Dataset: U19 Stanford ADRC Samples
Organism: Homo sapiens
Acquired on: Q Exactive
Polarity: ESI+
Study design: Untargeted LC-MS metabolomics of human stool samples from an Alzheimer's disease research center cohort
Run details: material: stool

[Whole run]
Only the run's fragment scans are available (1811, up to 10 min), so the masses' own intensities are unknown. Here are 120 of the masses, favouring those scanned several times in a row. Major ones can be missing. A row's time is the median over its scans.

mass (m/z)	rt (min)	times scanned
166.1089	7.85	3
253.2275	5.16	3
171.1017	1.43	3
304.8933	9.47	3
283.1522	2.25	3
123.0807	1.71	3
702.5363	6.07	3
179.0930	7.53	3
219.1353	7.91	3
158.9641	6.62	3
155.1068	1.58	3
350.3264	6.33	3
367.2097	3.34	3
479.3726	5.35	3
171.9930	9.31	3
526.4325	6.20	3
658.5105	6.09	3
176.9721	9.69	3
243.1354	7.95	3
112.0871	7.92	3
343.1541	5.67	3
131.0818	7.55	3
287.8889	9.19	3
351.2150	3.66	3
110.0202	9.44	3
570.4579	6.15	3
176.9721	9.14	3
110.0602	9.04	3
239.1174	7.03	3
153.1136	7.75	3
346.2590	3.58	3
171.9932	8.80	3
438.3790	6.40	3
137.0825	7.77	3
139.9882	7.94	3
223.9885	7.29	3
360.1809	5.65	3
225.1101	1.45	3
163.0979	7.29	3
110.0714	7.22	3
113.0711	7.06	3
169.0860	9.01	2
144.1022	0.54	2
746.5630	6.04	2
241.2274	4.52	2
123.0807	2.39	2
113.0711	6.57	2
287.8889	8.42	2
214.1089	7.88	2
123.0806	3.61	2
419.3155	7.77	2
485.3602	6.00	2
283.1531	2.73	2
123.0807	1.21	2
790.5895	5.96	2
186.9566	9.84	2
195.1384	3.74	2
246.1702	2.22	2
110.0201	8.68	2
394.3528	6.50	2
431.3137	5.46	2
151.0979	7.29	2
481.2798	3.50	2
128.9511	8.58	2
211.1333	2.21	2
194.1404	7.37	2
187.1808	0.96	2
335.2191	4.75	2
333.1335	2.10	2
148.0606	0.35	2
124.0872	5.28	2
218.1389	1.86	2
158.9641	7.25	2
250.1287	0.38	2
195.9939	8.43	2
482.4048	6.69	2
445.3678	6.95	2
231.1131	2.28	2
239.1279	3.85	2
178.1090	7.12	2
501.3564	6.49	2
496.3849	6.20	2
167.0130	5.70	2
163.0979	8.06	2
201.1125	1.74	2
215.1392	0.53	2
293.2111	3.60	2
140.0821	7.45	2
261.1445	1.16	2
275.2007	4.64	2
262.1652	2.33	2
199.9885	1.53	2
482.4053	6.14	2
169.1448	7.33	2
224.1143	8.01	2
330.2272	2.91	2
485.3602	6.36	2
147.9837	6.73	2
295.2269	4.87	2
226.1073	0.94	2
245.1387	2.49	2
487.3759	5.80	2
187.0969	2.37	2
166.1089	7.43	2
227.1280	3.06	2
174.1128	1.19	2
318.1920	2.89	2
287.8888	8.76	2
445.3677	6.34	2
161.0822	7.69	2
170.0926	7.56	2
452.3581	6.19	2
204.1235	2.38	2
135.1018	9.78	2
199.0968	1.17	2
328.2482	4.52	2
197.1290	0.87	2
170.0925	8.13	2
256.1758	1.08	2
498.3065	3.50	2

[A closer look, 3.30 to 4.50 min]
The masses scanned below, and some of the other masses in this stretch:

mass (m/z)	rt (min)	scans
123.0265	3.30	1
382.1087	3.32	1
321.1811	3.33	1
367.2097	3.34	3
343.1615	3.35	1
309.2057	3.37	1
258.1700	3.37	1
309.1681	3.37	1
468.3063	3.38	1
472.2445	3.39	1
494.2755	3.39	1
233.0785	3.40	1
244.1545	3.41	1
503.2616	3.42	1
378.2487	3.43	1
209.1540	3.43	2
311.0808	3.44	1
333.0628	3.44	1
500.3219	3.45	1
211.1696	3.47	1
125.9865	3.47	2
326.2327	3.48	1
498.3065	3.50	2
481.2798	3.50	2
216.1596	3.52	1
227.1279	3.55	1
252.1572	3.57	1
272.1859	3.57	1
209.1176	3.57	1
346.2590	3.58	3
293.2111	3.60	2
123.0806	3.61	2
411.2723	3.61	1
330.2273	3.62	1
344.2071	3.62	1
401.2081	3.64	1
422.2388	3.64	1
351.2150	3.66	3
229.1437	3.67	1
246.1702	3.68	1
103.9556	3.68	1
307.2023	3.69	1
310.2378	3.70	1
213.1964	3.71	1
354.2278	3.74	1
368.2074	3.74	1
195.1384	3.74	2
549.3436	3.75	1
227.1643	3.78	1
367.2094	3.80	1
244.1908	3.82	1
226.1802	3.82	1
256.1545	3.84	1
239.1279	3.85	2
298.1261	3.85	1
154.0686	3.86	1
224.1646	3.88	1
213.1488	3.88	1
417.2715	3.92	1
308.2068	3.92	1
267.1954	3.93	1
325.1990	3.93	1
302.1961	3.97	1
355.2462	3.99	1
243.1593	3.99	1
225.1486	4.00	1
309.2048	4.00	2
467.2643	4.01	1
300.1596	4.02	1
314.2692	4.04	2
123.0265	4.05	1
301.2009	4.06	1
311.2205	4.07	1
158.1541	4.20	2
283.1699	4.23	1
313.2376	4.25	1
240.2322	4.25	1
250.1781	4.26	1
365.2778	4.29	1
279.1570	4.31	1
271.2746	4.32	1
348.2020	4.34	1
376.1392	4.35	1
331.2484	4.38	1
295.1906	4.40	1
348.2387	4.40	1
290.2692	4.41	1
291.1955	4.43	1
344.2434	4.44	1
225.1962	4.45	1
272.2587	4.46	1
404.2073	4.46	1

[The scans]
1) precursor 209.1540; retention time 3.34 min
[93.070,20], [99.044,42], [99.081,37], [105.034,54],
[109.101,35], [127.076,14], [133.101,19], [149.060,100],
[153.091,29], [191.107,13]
C13H21O2+; most likely C13H20O2 as [M+H]+. No structure assigned. (p = 0.88).
Assigned peaks:
153.091 = C9H13O2+ (C4H8 lost)
133.101 = C10H13+ (C3H8O2 lost)
127.076 = C7H11O2+ (C6H10 lost)
109.101 = C8H13+
105.034 = C7H5O+
99.081 = C6H11O+
99.044 = C5H7O2+
93.070 = C7H9+

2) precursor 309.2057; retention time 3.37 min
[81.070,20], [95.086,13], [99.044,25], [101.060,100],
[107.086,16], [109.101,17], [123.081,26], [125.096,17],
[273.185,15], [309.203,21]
The ion is C18H29O4+. This scan alone may not settle the call. (p = 0.94).
Assigned peaks:
309.203 = C18H29O4+ precursor
273.185 = C18H25O2+ (2 H2O lost)
125.096 = C8H13O+
123.081 = C8H11O+
109.101 = C8H13+
107.086 = C8H11+
101.060 = C5H9O2+
99.044 = C5H7O2+
95.086 = C7H11+
81.070 = C6H9+

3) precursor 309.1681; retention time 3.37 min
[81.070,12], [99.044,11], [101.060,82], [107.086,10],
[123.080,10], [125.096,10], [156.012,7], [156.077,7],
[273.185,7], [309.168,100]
By mass alone: 156.077 C6H10N3O2+, 125.096 C8H13O+, 123.080 C8H11O+, 107.086 C8H11+, 101.060 C5H9O2+, 99.044 C5H7O2+, 81.070 C6H9+.

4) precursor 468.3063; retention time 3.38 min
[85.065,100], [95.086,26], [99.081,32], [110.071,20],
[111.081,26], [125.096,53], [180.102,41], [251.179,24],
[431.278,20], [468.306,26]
C24H42N3O6+; most likely C24H41N3O6 as [M+H]+. No structure assigned. This scan alone may not settle the call. (p = 0.76).
Assigned peaks:
468.306 = C24H42N3O6+ precursor
431.278 = C24H37N3O4+•
251.179 = C19H23+
180.102 = C10H14NO2+
125.096 = C8H13O+
111.081 = C7H11O+
110.071 = C5H8N3+
99.081 = C6H11O+
95.086 = C7H11+
85.065 = C5H9O+

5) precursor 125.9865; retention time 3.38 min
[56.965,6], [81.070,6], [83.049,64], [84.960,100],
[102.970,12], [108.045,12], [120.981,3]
Reads as calcium adduct ion (CaC3H4NO2+). (p = 0.65)

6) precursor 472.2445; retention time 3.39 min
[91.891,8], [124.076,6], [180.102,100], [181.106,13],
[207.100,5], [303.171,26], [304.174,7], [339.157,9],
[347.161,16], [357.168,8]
C25H34N3O6+; most likely C25H33N3O6 as [M+H]+. No structure assigned. This scan alone may not settle the call. (p = 0.77).
Assigned peaks:
347.161 = C18H23N2O5+
339.157 = C16H23N2O6+
303.171 = C17H23N2O3+
180.102 = C10H14NO2+
124.076 = C7H10NO+

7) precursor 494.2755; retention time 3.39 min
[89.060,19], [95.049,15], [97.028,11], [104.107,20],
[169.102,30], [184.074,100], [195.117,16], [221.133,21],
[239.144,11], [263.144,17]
Candidate ion formulas, none certain: C26H40NO8+, score 0.81. If C26H40NO8+: peaks explained: 263.144 C19H19O+, 239.144 C17H19O+, 221.133 C17H17+, 195.117 C15H15+, 169.102 C13H13+, 97.028 C5H5O2+, 95.049 C6H7O+, 89.060 C4H9O2+.

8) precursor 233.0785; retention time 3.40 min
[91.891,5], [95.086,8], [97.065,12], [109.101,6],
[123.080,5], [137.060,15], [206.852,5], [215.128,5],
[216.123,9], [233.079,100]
C11H14NaO4+; most likely C11H14O4 as [M+Na]+. No structure assigned. This scan alone may not settle the call. (p = 0.74).
Assigned peaks:
233.079 = C11H14NaO4+ precursor
137.060 = C8H9O2+ (C3H5NaO2 lost)
123.080 = C8H11O+
109.101 = C8H13+
97.065 = C6H9O+
95.086 = C7H11+
Candidates for C11H14O4 [M+Na]+, with the chance of each:
Dimethyl carbate, COC(=O)C1C2C=CC(C2)C1C(=O)OC (0.28)
COc1ccc(CCC(=O)O)cc1OC (0.11)
other (0.61)

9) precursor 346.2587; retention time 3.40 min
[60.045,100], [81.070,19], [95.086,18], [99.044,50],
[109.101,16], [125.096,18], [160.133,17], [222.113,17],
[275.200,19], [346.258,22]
Ion formula probably C18H36NO5+. This scan alone may not settle the call. (p = 0.72).
Assigned peaks:
346.258 = C18H36NO5+ precursor
275.200 = C18H27O2+
160.133 = C8H18NO2+
125.096 = C8H13O+
109.101 = C8H13+
99.044 = C5H7O2+
95.086 = C7H11+
81.070 = C6H9+

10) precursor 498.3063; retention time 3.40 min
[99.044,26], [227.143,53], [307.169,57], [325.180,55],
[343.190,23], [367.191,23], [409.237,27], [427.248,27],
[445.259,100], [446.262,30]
C26H44NO8+; most likely C26H40O8 as [M+NH4]+. No structure assigned. (p = 0.81).
Assigned peaks:
445.259 = C26H37O6+ (2 H2O + NH3 lost)
427.248 = C26H35O5+
409.237 = C26H33O4+
367.191 = C23H27O4+
227.143 = C16H19O+
99.044 = C5H7O2+

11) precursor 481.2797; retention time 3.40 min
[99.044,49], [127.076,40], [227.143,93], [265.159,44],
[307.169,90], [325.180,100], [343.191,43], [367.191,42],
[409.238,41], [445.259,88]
Elutes with scan 10, and together they fit one molecule, C26H40O8, as [M+NH4]+ there and [M+H]+ here. The ion is then C26H41O8+.
Assigned peaks:
445.259 = C26H37O6+ (2 H2O lost)
409.238 = C26H33O4+
367.191 = C23H27O4+
227.143 = C16H19O+
127.076 = C7H11O2+
99.044 = C5H7O2+

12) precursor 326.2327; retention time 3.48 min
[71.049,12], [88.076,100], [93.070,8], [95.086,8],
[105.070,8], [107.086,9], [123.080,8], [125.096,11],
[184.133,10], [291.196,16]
The ion is C18H32NO4+. (p = 1.00).
Assigned peaks:
291.196 = C18H27O3+ (H2O + NH3 lost)
184.133 = C10H18NO2+
125.096 = C8H13O+
123.080 = C8H11O+
107.086 = C8H11+
105.070 = C8H9+
95.086 = C7H11+
93.070 = C7H9+
71.049 = C4H7O+

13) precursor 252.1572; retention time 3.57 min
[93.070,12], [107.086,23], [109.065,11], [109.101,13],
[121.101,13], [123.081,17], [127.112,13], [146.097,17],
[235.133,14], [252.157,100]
C12H23NNaO3+; most likely C12H23NO3 as [M+Na]+. No structure assigned. This ion alone may not settle the call. (p = 0.92).
Assigned peaks:
252.157 = C12H23NNaO3+ precursor
146.097 = C10H12N+
127.112 = C8H15O+
123.081 = C8H11O+
121.101 = C9H13+
109.101 = C8H13+
109.065 = C7H9O+
107.086 = C8H11+
93.070 = C7H9+

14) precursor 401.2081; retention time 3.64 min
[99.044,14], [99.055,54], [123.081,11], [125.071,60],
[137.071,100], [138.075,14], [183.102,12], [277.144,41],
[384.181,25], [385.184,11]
The ion is C22H29N2O5+. (p = 0.94).
Assigned peaks:
384.181 = C22H26NO5+ (NH3 lost)
277.144 = C16H21O4+
183.102 = C10H15O3+
137.071 = C7H9N2O+
125.071 = C6H9N2O+
123.081 = C8H11O+
99.055 = C4H7N2O+
99.044 = C5H7O2+

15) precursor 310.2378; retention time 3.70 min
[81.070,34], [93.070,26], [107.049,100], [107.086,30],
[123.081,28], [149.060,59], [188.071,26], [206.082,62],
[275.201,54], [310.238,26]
Ion formula probably C18H32NO3+. (p = 0.82).
Assigned peaks:
310.238 = C18H32NO3+ precursor
275.201 = C18H27O2+ (H2O + NH3 lost)
149.060 = C9H9O2+
123.081 = C8H11O+
107.086 = C8H11+
107.049 = C7H7O+
93.070 = C7H9+
81.070 = C6H9+

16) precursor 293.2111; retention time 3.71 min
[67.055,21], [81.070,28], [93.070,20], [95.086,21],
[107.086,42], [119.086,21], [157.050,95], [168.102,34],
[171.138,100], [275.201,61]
The ion is C18H29O3+. (p = 1.00).
Assigned peaks:
275.201 = C18H27O2+ (H2O lost)
171.138 = C10H19O2+
119.086 = C9H11+
107.086 = C8H11+
95.086 = C7H11+
93.070 = C7H9+
81.070 = C6H9+
67.055 = C5H7+

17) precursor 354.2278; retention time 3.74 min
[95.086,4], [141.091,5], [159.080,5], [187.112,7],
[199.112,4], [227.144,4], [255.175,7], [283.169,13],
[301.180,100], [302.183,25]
C19H32NO5+; most likely C19H28O5 as [M+NH4]+. No structure assigned. (p = 0.99).
Assigned peaks:
301.180 = C19H25O3+ (2 H2O + NH3 lost)
283.169 = C19H23O2+
255.175 = C18H23O+
227.144 = C16H19O+
187.112 = C13H15O+
159.080 = C11H11O+
141.091 = C8H13O2+
95.086 = C7H11+

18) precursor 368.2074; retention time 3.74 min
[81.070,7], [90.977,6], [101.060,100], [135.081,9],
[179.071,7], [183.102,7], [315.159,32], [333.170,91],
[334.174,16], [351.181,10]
C19H30NO6+; most likely C19H26O6 as [M+NH4]+. No structure assigned. (p = 0.92).
Assigned peaks:
351.181 = C19H27O6+ (NH3 lost)
333.170 = C19H25O5+ (H2O + NH3 lost)
315.159 = C19H23O4+ (2 H2O + NH3 lost)
183.102 = C10H15O3+
179.071 = C10H11O3+
135.081 = C9H11O+
101.060 = C5H9O2+
81.070 = C6H9+

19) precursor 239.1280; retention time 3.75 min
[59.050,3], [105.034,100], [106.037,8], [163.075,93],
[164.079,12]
C13H19O4+; most likely C13H18O4 as [M+H]+. No structure assigned. (p = 0.99).
Assigned peaks:
163.075 = C10H11O2+ (C3H8O2 lost)
105.034 = C7H5O+

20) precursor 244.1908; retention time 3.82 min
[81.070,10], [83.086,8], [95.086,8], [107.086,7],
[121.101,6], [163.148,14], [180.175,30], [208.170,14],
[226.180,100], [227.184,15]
C13H26NO3+; most likely C13H25NO3 as [M+H]+. No structure assigned. (p = 0.99).
Assigned peaks:
226.180 = C13H24NO2+ (H2O lost)
208.170 = C13H22NO+ (2 H2O lost)
180.175 = C12H22N+ (CH2O2 + H2O lost)
163.148 = C12H19+
121.101 = C9H13+
107.086 = C8H11+
95.086 = C7H11+
83.086 = C6H11+
81.070 = C6H9+
Candidates for C13H25NO3 [M+H]+, with the chance of each:
13-amino-13-oxotridecanoic acid, NC(=O)CCCCCCCCCCCC(=O)O (in silico) (0.21)
other (0.79)

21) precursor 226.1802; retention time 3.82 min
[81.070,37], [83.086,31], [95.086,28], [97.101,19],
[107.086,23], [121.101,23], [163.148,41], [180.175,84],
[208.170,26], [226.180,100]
Comes out with scan 20, and together they fit one molecule, C13H25NO3, as [M+H]+ there and [M+H-H2O]+ here. So this ion is probably C13H24NO2+.
Assigned peaks:
226.180 = C13H24NO2+ precursor
180.175 = C12H22N+ (CH2O2 lost)
163.148 = C12H19+ (CH5NO2 lost)
121.101 = C9H13+
107.086 = C8H11+
97.101 = C7H13+
95.086 = C7H11+
83.086 = C6H11+
81.070 = C6H9+

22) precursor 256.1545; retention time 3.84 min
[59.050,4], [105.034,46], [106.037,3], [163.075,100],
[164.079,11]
Elutes with scan 19, and together they fit one molecule, C13H18O4, as [M+H]+ there and [M+NH4]+ here. The ion is then C13H22NO4+.
Assigned peaks:
163.075 = C10H11O2+
105.034 = C7H5O+
Candidates for C13H18O4 [M+NH4]+, with the chance of each:
1-(1-hydroxypropan-2-yloxy)propan-2-yl benzoate, CC(CO)OCC(C)OC(=O)c1ccccc1 (0.13)
1-(2-hydroxypropoxy)propan-2-yl benzoate, CC(O)COCC(C)OC(=O)c1ccccc1 (0.10)
2-(2-hydroxypropoxy)propyl benzoate, CC(O)COC(C)COC(=O)c1ccccc1 (0.08)
2-(1-hydroxypropan-2-yloxy)propyl benzoate, CC(CO)OC(C)COC(=O)c1ccccc1 (0.05)
other (0.64)

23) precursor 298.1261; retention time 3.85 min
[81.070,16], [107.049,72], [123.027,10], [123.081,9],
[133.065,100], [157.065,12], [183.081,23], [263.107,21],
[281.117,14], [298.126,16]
Ion formula probably C18H20NOS+. (p = 0.86).
Assigned peaks:
298.126 = C18H20NOS+ precursor
183.081 = C13H11O+
157.065 = C11H9O+
133.065 = C9H9O+
123.081 = C8H11O+
123.027 = C7H7S+
107.049 = C7H7O+
81.070 = C6H9+

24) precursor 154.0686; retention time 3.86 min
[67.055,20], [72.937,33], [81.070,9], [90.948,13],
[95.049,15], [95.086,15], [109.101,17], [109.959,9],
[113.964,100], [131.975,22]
By mass alone: 95.086 C7H11+, 81.070 C6H9+, 67.055 C5H7+.

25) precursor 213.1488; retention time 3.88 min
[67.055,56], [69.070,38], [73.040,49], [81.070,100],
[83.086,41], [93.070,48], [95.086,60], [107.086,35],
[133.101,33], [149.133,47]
The ion is C12H21O3+. (p = 1.00).
Assigned peaks:
149.133 = C11H17+ (CH2O2 + H2O lost)
133.101 = C10H13+
107.086 = C8H11+
95.086 = C7H11+
93.070 = C7H9+
83.086 = C6H11+
81.070 = C6H9+
69.070 = C5H9+
67.055 = C5H7+

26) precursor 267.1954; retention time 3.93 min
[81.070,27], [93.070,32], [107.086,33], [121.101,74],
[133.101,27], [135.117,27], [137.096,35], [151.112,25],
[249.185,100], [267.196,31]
The ion is C16H27O3+. (p = 1.00).
Assigned peaks:
267.196 = C16H27O3+ precursor
249.185 = C16H25O2+ (H2O lost)
151.112 = C10H15O+
137.096 = C9H13O+
135.117 = C10H15+
133.101 = C10H13+
121.101 = C9H13+
107.086 = C8H11+
93.070 = C7H9+
81.070 = C6H9+

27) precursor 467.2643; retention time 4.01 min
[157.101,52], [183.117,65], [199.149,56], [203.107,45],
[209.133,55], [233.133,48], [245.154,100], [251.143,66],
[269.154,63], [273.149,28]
C25H39O8+; most likely C25H38O8 as [M+H]+. No structure assigned. (p = 0.96).
Assigned peaks:
273.149 = C17H21O3+
251.143 = C18H19O+
245.154 = C16H21O2+
233.133 = C18H17+
209.133 = C16H17+
203.107 = C13H15O2+
199.149 = C15H19+
183.117 = C14H15+
157.101 = C12H13+

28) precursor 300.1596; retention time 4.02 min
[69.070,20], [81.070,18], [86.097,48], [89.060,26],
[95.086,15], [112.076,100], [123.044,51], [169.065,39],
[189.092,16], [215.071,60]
C18H22NO3+; most likely C18H21NO3 as [M+H]+. No structure assigned. (p = 0.93).
Assigned peaks:
215.071 = C13H11O3+ (C5H11N lost)
189.092 = C12H13O2+
169.065 = C12H9O+
123.044 = C7H7O2+
112.076 = C6H10NO+
95.086 = C7H11+
86.097 = C5H12N+
81.070 = C6H9+
69.070 = C5H9+
Candidates for C18H21NO3 [M+H]+, with the chance of each:
O=C(C=CC=CC=Cc1ccc(O)c(O)c1)N1CCCCC1 (0.44)
O=C(CC=CC=Cc1ccc2c(c1)OCO2)N1CCCCC1 (0.04)
other (0.52)

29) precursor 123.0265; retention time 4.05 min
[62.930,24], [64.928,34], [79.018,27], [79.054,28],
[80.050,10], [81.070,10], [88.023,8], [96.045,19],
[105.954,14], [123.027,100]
Unassigned.

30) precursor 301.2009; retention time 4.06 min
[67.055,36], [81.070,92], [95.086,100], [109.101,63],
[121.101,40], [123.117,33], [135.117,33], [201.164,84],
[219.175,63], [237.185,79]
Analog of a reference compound (O=C(O)CCCCCCCCCCC(=O)CCCCC(=O)O); mass difference -14.0157, -CH2. Ion C16H29O5+, neutral C16H28O5. The link is tentative.
Assigned peaks:
237.185 = C15H25O2+ (CH2O2 + H2O lost)
219.175 = C15H23O+
201.164 = C15H21+
135.117 = C10H15+
123.117 = C9H15+
121.101 = C9H13+
109.101 = C8H13+
95.086 = C7H11+
81.070 = C6H9+
67.055 = C5H7+

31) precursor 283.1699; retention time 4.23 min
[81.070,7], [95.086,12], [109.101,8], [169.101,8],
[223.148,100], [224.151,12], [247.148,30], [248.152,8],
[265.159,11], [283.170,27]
The ion is C19H23O2+. (p = 1.00).
Assigned peaks:
283.170 = C19H23O2+ precursor
265.159 = C19H21O+ (H2O lost)
247.148 = C19H19+ (2 H2O lost)
223.148 = C17H19+ (C2H4O2 lost)
169.101 = C13H13+
109.101 = C8H13+
95.086 = C7H11+
81.070 = C6H9+

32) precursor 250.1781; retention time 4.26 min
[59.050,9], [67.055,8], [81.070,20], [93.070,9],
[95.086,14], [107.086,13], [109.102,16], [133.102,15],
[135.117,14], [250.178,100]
The ion is C13H25NNaO2+. This ion alone may not settle the call. (p = 0.98).
Assigned peaks:
250.178 = C13H25NNaO2+ precursor
135.117 = C10H15+
133.102 = C10H13+
109.102 = C8H13+
107.086 = C8H11+
95.086 = C7H11+
93.070 = C7H9+
81.070 = C6H9+
67.055 = C5H7+
59.050 = C3H7O+

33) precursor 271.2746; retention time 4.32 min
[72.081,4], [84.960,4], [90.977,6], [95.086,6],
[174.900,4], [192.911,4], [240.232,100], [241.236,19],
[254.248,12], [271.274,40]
[M+H]+ of C16H34N2O; a weak lead is N-[3-(methylamino)propyl]dodecanamide, CCCCCCCCCCCC(=O)NCCCNC or something close to it. (p = 0.60).
Assigned peaks:
271.274 = C16H35N2O+ precursor
254.248 = C16H32NO+ (NH3 lost)
240.232 = C15H30NO+ (CH5N lost)
95.086 = C7H11+
72.081 = C4H10N+

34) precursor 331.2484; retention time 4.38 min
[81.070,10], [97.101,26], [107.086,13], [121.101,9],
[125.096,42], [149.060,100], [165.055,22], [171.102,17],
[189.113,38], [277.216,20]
C18H35O5+; most likely C18H34O5 as [M+H]+. No structure assigned. (p = 0.96).
Assigned peaks:
277.216 = C18H29O2+ (3 H2O lost)
189.113 = C9H17O4+
171.102 = C9H15O3+
149.060 = C9H9O2+
125.096 = C8H13O+
121.101 = C9H13+
107.086 = C8H11+
97.101 = C7H13+
81.070 = C6H9+

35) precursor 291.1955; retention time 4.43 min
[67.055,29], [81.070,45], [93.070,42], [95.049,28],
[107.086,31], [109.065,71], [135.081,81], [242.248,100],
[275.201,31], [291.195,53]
The ion is C18H27O3+. (p = 0.95).
Assigned peaks:
291.195 = C18H27O3+ precursor
135.081 = C9H11O+
109.065 = C7H9O+
107.086 = C8H11+
95.049 = C6H7O+
93.070 = C7H9+
81.070 = C6H9+
67.055 = C5H7+

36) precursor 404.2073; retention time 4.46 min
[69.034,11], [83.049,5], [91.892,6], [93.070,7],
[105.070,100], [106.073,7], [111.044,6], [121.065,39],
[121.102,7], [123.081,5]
The ion is C22H30NO6+. (p = 1.00).
Assigned peaks:
123.081 = C8H11O+
121.102 = C9H13+
121.065 = C8H9O+
111.044 = C6H7O2+
105.070 = C8H9+
93.070 = C7H9+
83.049 = C5H7O+
69.034 = C4H5O+

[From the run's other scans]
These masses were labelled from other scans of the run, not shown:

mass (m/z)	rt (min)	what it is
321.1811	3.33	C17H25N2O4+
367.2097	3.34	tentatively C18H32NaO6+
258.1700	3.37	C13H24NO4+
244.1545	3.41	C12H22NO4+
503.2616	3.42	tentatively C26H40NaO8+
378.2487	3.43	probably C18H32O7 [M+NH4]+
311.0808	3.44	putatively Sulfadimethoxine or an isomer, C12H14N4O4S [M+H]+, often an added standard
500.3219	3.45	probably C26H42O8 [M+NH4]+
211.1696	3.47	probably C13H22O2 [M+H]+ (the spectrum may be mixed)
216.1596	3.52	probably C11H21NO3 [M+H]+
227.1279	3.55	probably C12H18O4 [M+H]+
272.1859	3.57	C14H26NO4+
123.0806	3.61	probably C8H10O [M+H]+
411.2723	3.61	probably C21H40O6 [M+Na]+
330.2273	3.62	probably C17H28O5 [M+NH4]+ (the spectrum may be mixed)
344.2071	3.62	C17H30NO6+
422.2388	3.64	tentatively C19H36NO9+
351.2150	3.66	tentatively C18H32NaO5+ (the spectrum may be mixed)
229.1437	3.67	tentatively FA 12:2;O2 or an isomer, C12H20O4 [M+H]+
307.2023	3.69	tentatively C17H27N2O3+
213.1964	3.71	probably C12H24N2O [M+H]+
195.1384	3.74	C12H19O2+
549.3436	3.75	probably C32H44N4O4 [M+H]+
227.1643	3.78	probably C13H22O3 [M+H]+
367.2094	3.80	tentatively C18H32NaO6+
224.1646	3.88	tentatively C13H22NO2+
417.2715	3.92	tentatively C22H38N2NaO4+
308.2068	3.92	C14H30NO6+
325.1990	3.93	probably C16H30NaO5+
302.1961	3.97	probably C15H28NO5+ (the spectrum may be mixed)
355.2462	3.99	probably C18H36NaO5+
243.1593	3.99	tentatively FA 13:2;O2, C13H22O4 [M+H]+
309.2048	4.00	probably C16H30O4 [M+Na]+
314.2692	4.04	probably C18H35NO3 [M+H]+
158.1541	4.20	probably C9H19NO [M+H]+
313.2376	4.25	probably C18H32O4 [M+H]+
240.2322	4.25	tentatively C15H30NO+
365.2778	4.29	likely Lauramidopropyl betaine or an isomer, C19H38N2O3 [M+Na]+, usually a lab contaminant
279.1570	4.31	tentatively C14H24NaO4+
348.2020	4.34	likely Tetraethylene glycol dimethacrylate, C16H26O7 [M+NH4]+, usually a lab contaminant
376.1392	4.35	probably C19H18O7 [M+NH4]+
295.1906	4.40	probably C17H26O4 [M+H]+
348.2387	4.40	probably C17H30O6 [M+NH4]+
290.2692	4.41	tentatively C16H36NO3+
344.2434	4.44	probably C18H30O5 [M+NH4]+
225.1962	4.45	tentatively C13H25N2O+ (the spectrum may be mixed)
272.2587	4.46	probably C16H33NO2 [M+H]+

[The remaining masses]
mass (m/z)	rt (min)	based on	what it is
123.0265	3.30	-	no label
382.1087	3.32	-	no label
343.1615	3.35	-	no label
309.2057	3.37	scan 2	probably C18H29O4+
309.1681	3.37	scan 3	no label
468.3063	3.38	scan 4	probably C24H41N3O6 [M+H]+
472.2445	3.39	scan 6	probably C25H33N3O6 [M+H]+
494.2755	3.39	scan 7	no label
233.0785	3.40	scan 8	probably C11H14O4 [M+Na]+
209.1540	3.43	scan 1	probably C13H20O2 [M+H]+
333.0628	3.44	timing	probably [M+Na]+ of the molecule that gives 311.0808 (putatively Sulfadimethoxine or an isomer), often an added standard
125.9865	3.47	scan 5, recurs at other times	probably a calcium adduct ion (perhaps background, or a peak's tail)
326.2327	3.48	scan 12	C18H32NO4+
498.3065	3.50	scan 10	probably C26H40O8 [M+NH4]+
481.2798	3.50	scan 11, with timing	probably [M+H]+ of the molecule that gives 498.3065 (C26H40O8)
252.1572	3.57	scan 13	probably C12H23NO3 [M+Na]+
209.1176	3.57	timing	probably [M+H-H2O]+ of the molecule that gives 227.1279 (C12H18O4)
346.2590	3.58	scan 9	tentatively C18H36NO5+
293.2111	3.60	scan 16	C18H29O3+
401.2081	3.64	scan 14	C22H29N2O5+
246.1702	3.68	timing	probably [M+NH4]+ of the molecule that gives 229.1437 (tentatively FA 12:2;O2 or an isomer)
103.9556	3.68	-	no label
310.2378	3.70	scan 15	tentatively C18H32NO3+
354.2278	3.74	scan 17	probably C19H28O5 [M+NH4]+
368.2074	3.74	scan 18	probably C19H26O6 [M+NH4]+
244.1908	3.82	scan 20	probably C13H25NO3 [M+H]+
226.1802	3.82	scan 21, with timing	probably [M+H-H2O]+ of the molecule that gives 244.1908 (C13H25NO3)
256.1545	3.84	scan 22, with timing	probably [M+NH4]+ of the molecule that gives 239.1279 (C13H18O4)
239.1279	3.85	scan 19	probably C13H18O4 [M+H]+
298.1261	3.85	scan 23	tentatively C18H20NOS+
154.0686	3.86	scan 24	no label
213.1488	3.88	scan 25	C12H21O3+
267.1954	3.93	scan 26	C16H27O3+
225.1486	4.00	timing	probably [M+H-H2O]+ of the molecule that gives 243.1593 (tentatively FA 13:2;O2)
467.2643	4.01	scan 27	probably C25H38O8 [M+H]+
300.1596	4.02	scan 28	probably C18H21NO3 [M+H]+
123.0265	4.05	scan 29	no label
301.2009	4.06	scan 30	C16H29O5+
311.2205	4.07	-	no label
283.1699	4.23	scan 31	C19H23O2+
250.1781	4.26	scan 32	probably C13H25NNaO2+
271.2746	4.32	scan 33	tentatively N-[3-(methylamino)propyl]dodecanamide or an isomer, C16H34N2O [M+H]+, usually a lab contaminant
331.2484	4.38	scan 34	probably C18H34O5 [M+H]+
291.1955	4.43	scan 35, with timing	probably [M+H-2H2O]+ of the molecule that gives 344.2434 (C18H30O5)
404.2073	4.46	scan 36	C22H30NO6+

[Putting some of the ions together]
- At 3.44 min, 2 masses probably come from one molecule, putatively Sulfadimethoxine or an isomer (C12H14N4O4S), often an added standard: 311.0808 [M+H]+ and 333.0628 [M+Na]+.
- At 3.50 min, 2 masses probably come from one molecule, C26H40O8: 498.3065 [M+NH4]+ and 481.2798 [M+H]+.
- At 3.55 min, 2 masses probably come from one molecule, C12H18O4: 227.1279 [M+H]+ and 209.1176 [M+H-H2O]+.
- At 3.67 min, 2 masses probably come from one molecule, tentatively FA 12:2;O2 or an isomer (C12H20O4): 229.1437 [M+H]+ and 246.1702 [M+NH4]+.
- At 3.82 min, 2 masses probably come from one molecule, C13H25NO3: 244.1908 [M+H]+ and 226.1802 [M+H-H2O]+.
- At 3.85 min, 2 masses probably come from one molecule, C13H18O4: 239.1279 [M+H]+ and 256.1545 [M+NH4]+.
- At 3.99 min, 2 masses probably come from one molecule, tentatively FA 13:2;O2 (C13H22O4): 243.1593 [M+H]+ and 225.1486 [M+H-H2O]+.
- At 4.44 min, 2 masses probably come from one molecule, C18H30O5: 344.2434 [M+NH4]+ and 291.1955 [M+H-2H2O]+.